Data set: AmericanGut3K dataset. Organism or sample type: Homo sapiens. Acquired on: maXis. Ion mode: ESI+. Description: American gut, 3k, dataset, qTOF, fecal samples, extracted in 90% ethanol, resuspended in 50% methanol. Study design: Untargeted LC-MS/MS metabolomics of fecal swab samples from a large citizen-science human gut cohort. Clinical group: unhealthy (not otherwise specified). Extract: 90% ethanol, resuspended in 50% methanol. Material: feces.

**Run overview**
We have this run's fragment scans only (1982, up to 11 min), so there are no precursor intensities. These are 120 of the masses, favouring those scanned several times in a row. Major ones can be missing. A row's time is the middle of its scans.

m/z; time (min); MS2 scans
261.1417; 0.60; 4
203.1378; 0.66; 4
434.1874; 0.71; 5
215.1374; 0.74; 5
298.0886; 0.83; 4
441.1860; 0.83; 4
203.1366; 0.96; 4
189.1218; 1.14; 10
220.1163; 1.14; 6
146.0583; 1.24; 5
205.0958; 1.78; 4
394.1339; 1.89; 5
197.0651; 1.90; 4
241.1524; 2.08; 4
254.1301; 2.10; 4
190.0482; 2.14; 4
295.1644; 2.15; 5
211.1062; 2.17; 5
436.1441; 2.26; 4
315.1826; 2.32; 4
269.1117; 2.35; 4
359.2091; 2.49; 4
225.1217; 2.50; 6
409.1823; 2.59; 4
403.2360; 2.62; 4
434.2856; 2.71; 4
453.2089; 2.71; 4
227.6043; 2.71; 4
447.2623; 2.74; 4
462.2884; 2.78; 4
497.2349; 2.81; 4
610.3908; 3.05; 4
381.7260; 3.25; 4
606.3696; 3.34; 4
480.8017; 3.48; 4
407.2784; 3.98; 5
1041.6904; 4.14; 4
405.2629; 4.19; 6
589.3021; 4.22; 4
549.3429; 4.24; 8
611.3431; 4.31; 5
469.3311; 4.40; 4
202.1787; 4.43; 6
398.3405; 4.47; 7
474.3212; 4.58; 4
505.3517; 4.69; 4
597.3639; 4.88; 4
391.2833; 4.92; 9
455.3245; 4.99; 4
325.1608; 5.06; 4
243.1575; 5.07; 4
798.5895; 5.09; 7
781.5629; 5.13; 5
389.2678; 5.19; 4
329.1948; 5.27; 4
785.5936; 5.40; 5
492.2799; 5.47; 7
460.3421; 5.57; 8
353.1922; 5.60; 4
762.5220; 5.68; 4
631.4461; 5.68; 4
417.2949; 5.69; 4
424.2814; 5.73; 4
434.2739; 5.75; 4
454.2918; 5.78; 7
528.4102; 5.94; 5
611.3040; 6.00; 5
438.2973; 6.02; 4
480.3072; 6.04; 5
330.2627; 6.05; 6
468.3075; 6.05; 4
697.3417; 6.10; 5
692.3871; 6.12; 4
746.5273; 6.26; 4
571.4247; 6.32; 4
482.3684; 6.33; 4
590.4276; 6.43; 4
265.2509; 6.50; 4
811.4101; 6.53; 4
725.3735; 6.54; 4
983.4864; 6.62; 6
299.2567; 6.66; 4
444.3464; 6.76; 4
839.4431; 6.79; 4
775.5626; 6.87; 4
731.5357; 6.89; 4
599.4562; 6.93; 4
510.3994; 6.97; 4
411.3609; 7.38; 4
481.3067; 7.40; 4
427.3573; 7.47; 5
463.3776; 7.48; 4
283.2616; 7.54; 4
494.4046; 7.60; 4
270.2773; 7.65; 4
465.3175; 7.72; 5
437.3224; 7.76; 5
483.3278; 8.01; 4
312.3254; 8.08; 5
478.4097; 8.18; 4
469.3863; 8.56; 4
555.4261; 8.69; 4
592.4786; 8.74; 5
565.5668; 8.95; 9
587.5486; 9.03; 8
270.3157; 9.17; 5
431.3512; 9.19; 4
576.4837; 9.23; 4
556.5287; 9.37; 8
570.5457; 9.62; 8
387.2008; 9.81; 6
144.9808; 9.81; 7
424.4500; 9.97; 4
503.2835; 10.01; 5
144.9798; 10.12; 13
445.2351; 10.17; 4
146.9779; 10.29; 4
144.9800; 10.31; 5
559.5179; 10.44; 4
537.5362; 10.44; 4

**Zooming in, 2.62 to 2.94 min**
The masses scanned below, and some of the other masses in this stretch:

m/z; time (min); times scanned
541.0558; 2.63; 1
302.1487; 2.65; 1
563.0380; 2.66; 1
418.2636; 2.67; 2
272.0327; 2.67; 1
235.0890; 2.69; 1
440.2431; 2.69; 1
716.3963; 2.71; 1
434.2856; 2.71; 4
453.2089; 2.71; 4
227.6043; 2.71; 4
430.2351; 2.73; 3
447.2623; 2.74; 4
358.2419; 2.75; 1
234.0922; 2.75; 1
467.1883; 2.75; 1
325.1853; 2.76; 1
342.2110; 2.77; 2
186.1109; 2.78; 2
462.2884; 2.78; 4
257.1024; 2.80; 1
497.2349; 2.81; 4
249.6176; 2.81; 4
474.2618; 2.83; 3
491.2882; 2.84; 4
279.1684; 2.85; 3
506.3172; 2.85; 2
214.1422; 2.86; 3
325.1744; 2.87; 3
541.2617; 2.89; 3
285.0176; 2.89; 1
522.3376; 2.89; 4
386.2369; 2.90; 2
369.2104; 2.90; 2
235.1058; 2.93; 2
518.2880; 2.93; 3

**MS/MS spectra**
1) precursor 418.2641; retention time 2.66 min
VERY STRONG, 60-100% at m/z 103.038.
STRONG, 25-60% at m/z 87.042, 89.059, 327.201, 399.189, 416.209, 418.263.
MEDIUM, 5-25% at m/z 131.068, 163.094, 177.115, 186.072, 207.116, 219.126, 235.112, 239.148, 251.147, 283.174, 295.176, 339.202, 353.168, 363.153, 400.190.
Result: Precursor loses C3H9NO2 to 327.201. By mass alone: 103.038 C4H7O3+, 89.059 C4H9O2+. Possible markers: 89.059 (polyethylene glycol unit). Formula: undetermined. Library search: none.

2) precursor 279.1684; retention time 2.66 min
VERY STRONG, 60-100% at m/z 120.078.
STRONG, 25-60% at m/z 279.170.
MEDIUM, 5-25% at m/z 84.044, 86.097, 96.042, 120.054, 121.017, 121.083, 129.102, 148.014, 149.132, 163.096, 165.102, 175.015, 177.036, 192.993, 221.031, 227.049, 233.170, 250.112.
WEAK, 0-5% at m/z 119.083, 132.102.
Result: Ion C15H23N2O3+, likely [M+H]+ of C15H22N2O3; structure open. A better scan would help confirm this.
Peaks:
279.170 C15H23N2O3+ (precursor)
165.102 C9H13N2O+
149.132 C11H17+
132.102 C6H14NO2+
129.102 C6H13N2O+
84.044 C4H6NO+

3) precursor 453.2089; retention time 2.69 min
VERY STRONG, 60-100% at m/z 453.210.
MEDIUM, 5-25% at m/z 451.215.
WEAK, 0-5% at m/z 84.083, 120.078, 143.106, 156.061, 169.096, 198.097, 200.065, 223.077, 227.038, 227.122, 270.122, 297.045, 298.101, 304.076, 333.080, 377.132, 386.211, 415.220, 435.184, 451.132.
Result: Best ion formula, uncertain: C24H31F2O6+. A better scan would help confirm this.

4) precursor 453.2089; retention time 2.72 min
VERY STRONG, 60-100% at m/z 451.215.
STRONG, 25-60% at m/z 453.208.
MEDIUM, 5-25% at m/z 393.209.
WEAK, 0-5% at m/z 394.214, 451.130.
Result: Best ion formula, uncertain: C24H31F2O6+. A better scan would help confirm this. Much of the strong signal is not assigned to this ion.

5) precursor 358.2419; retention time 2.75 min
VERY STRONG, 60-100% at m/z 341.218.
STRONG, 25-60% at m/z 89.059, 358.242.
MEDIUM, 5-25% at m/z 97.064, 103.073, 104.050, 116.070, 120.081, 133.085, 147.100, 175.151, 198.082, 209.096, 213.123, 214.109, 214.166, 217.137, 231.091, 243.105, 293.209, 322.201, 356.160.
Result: Best ion formula, uncertain: C15H36NO8+. A better scan would help confirm this.
Peaks:
358.242 C15H36NO8+ (precursor)
341.218 C15H33O8+
133.085 C6H13O3+
97.064 C6H9O+
89.059 C4H9O2+

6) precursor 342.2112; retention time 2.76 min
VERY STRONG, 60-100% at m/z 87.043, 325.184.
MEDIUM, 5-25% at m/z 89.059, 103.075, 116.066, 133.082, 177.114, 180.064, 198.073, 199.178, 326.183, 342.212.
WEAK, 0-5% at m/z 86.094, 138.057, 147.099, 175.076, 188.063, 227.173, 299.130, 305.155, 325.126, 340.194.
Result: Best ion formula, uncertain: C14H32NO8+.

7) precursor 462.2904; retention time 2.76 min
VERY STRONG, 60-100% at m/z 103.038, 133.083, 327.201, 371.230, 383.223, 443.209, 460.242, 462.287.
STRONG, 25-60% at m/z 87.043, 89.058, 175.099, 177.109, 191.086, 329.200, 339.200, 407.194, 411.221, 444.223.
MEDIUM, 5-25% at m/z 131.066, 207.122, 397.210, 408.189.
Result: Ion formula C19H44NO11+; adduct and structure open. A better scan would help confirm this. Much of the strong signal is not assigned to this ion.

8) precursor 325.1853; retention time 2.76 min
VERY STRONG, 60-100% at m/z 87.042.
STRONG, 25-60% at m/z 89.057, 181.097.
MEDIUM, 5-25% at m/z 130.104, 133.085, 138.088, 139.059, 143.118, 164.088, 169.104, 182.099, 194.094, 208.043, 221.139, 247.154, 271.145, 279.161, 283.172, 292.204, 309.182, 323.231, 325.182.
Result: Best ion formula, uncertain: C14H29O8+. A better scan would help confirm this. Much of the strong signal is not assigned to this ion.

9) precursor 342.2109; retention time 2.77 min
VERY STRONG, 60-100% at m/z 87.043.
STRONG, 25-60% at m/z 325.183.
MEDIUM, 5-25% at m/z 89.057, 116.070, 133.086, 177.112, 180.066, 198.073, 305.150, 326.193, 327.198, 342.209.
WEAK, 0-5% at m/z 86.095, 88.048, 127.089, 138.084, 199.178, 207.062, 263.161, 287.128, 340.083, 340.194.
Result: Precursor loses NH3 to 325.183. By mass alone: 133.086 C6H13O3+, 116.070 C5H10NO2+. Formula: undetermined. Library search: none.

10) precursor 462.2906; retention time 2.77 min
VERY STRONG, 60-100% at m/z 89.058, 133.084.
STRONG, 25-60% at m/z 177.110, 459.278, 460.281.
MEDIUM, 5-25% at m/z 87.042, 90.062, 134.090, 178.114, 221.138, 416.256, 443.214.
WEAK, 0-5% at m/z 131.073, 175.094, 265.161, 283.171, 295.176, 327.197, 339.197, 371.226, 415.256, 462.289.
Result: Ion formula C19H44NO11+; adduct and structure open. A better scan would help confirm this. Much of the strong signal is not assigned to this ion.

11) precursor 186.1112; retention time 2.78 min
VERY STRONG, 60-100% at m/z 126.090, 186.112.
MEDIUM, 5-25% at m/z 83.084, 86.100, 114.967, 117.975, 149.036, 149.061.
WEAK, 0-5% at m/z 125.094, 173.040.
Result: Ion C9H16NO3+, likely [M+H]+ of C9H15NO3; structure open. A better scan would help confirm this.
Peaks:
186.112 C9H16NO3+ (precursor)
126.090 C7H12NO+

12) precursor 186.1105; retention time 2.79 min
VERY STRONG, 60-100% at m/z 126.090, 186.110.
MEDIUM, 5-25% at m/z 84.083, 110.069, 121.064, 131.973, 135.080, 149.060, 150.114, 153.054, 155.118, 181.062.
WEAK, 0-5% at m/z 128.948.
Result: Precursor loses C2H4O2 to 126.090. Formula: undetermined. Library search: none.

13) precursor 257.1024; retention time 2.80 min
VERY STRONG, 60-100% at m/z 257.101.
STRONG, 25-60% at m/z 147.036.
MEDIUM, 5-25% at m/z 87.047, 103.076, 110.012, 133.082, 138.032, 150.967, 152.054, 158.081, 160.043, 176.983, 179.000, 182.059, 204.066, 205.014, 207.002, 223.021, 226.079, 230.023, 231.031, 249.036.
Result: By mass alone: 103.076 C5H11O2+. Formula: undetermined. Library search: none.

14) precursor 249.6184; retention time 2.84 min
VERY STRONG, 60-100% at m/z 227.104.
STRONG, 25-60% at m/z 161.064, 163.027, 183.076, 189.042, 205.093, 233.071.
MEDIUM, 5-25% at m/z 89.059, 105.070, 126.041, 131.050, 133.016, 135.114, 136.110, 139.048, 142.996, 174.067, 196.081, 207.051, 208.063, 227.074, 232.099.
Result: Formula: undetermined. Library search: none.

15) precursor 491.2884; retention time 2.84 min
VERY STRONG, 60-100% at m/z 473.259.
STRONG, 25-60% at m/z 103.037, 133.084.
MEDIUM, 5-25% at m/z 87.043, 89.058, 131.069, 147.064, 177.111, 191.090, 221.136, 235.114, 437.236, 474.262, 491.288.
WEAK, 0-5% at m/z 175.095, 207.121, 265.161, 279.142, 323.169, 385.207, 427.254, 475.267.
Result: Best ion formula, uncertain: C28H44O5P+. The call may need more than this one scan. Much of the strong signal is not assigned to this ion.

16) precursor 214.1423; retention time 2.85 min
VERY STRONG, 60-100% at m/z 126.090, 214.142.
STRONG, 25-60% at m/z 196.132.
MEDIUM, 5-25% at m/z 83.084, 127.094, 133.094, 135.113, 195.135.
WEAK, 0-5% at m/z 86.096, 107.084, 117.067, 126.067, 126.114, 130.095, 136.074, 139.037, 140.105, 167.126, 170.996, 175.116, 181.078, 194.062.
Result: Ion formula C11H20NO3+; adduct and structure open. A better scan would help confirm this.

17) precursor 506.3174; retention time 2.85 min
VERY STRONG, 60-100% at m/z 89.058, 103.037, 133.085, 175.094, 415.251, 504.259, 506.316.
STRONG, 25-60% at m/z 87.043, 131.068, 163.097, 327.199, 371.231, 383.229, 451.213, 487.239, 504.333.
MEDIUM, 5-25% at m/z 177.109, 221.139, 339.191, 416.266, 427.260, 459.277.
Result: Best ion formula, uncertain: C21H48NO12+. A better scan would help confirm this.

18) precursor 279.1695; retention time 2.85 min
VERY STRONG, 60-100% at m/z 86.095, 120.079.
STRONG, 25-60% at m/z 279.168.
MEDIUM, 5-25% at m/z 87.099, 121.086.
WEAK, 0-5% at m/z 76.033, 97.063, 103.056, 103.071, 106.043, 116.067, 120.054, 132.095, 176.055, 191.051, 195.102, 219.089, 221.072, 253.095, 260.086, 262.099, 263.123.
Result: Ion formula C15H23N2O3+; adduct and structure open. A better scan would help confirm this.

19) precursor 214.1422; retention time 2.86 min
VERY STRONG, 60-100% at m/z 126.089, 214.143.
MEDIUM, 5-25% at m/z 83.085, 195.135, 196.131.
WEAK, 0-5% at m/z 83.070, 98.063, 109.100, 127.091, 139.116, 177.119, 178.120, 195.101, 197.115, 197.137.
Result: Best ion formula, uncertain: C11H20NO3+. A better scan would help confirm this.

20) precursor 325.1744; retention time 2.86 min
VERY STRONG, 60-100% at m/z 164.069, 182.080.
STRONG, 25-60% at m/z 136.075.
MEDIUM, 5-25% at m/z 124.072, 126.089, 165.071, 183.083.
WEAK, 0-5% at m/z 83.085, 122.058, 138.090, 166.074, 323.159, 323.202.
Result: Best ion formula, uncertain: C16H25N2O5+. This ion alone may not settle the call.
Peaks:
182.080 C9H12NO3+
164.069 C9H10NO2+
136.075 C8H10NO+
83.085 C6H11+

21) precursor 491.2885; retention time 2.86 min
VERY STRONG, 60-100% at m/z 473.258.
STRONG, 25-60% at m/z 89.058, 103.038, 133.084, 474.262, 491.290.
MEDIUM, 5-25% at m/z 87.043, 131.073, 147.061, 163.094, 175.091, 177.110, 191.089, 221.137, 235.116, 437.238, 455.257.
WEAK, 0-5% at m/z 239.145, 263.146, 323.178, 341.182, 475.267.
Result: Best ion formula, uncertain: C28H44O5P+. The call may need more than this one scan.

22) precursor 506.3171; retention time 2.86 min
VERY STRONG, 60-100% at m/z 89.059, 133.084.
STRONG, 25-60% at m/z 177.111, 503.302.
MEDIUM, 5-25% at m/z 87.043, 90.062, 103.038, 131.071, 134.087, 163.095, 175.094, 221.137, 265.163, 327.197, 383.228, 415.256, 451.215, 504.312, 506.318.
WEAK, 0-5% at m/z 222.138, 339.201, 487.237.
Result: By mass alone: 103.038 C4H7O3+, 89.059 C4H9O2+. Possible markers: 89.059 (polyethylene glycol unit). Formula: undetermined. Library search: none.

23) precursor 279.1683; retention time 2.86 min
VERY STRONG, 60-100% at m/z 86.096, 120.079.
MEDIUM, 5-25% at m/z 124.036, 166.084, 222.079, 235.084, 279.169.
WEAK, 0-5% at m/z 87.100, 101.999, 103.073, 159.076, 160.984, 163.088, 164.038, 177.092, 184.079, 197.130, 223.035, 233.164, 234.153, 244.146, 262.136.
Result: Ion formula C15H23N2O3+; adduct and structure open. A better scan would help confirm this.

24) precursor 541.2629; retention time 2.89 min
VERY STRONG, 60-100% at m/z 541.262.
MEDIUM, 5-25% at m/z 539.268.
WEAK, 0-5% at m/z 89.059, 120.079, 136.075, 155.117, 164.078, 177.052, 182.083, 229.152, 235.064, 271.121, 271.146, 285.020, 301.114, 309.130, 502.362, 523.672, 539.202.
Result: Best ion formula, uncertain: C22H46KO12+. A better scan would help confirm this.

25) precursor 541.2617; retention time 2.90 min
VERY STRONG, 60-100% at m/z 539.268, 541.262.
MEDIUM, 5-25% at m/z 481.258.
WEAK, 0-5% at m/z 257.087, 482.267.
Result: Best ion formula, uncertain: C22H46KO12+. A better scan would help confirm this.

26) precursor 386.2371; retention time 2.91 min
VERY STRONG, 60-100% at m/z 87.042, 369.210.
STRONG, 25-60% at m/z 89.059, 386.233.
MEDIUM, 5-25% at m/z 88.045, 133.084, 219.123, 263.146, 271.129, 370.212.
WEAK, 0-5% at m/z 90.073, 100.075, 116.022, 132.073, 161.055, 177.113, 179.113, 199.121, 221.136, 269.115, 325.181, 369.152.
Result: Ion formula C16H36NO9+; adduct and structure open. A better scan would help confirm this.

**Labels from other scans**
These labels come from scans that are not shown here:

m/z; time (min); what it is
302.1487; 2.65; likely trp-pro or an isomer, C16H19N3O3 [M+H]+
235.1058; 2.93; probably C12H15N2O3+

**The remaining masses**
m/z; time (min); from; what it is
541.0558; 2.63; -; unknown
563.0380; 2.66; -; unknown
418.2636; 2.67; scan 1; unknown
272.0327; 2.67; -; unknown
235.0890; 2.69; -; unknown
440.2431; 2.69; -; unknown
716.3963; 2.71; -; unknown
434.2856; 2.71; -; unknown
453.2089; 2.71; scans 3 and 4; tentatively C24H31F2O6+, in a PEG-type series, so probably a contaminant
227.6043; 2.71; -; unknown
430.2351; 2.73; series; probably a PEG-type polymer or detergent, in a series with steps of C2H4O
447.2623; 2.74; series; probably a PEG-type polymer or detergent, in a series with steps of C2H4O
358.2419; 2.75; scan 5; tentatively C15H36NO8+
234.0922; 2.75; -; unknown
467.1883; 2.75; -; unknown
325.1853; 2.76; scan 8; tentatively C14H29O8+ (the spectrum may be mixed), in a PEG-type series, so probably a contaminant
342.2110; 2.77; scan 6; tentatively C14H32NO8+, in a PEG-type series, so probably a contaminant
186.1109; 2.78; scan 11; probably C9H15NO3 [M+H]+
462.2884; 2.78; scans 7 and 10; probably C19H44NO11+ (the spectrum may be mixed)
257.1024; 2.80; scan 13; unknown
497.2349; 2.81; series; probably a PEG-type polymer or detergent, in a series with steps of C2H4O
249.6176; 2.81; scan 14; unknown
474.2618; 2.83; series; probably a PEG-type polymer or detergent, in a series with steps of C2H4O
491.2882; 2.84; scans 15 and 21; tentatively C28H44O5P+ (the spectrum may be mixed), in a PEG-type series, so probably a contaminant
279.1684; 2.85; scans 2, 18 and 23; probably C15H22N2O3 [M+H]+
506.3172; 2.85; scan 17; tentatively C21H48NO12+
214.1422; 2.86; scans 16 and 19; probably C11H20NO3+
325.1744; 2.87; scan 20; tentatively C16H25N2O5+
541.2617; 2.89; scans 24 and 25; tentatively C22H46KO12+, in a PEG-type series, so probably a contaminant
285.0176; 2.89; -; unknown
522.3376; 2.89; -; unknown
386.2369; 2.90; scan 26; probably C16H36NO9+, in a PEG-type series, so probably a contaminant
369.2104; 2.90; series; probably a PEG-type polymer or detergent, in a series with steps of C2H4O
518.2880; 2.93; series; probably a PEG-type polymer or detergent, in a series with steps of C2H4O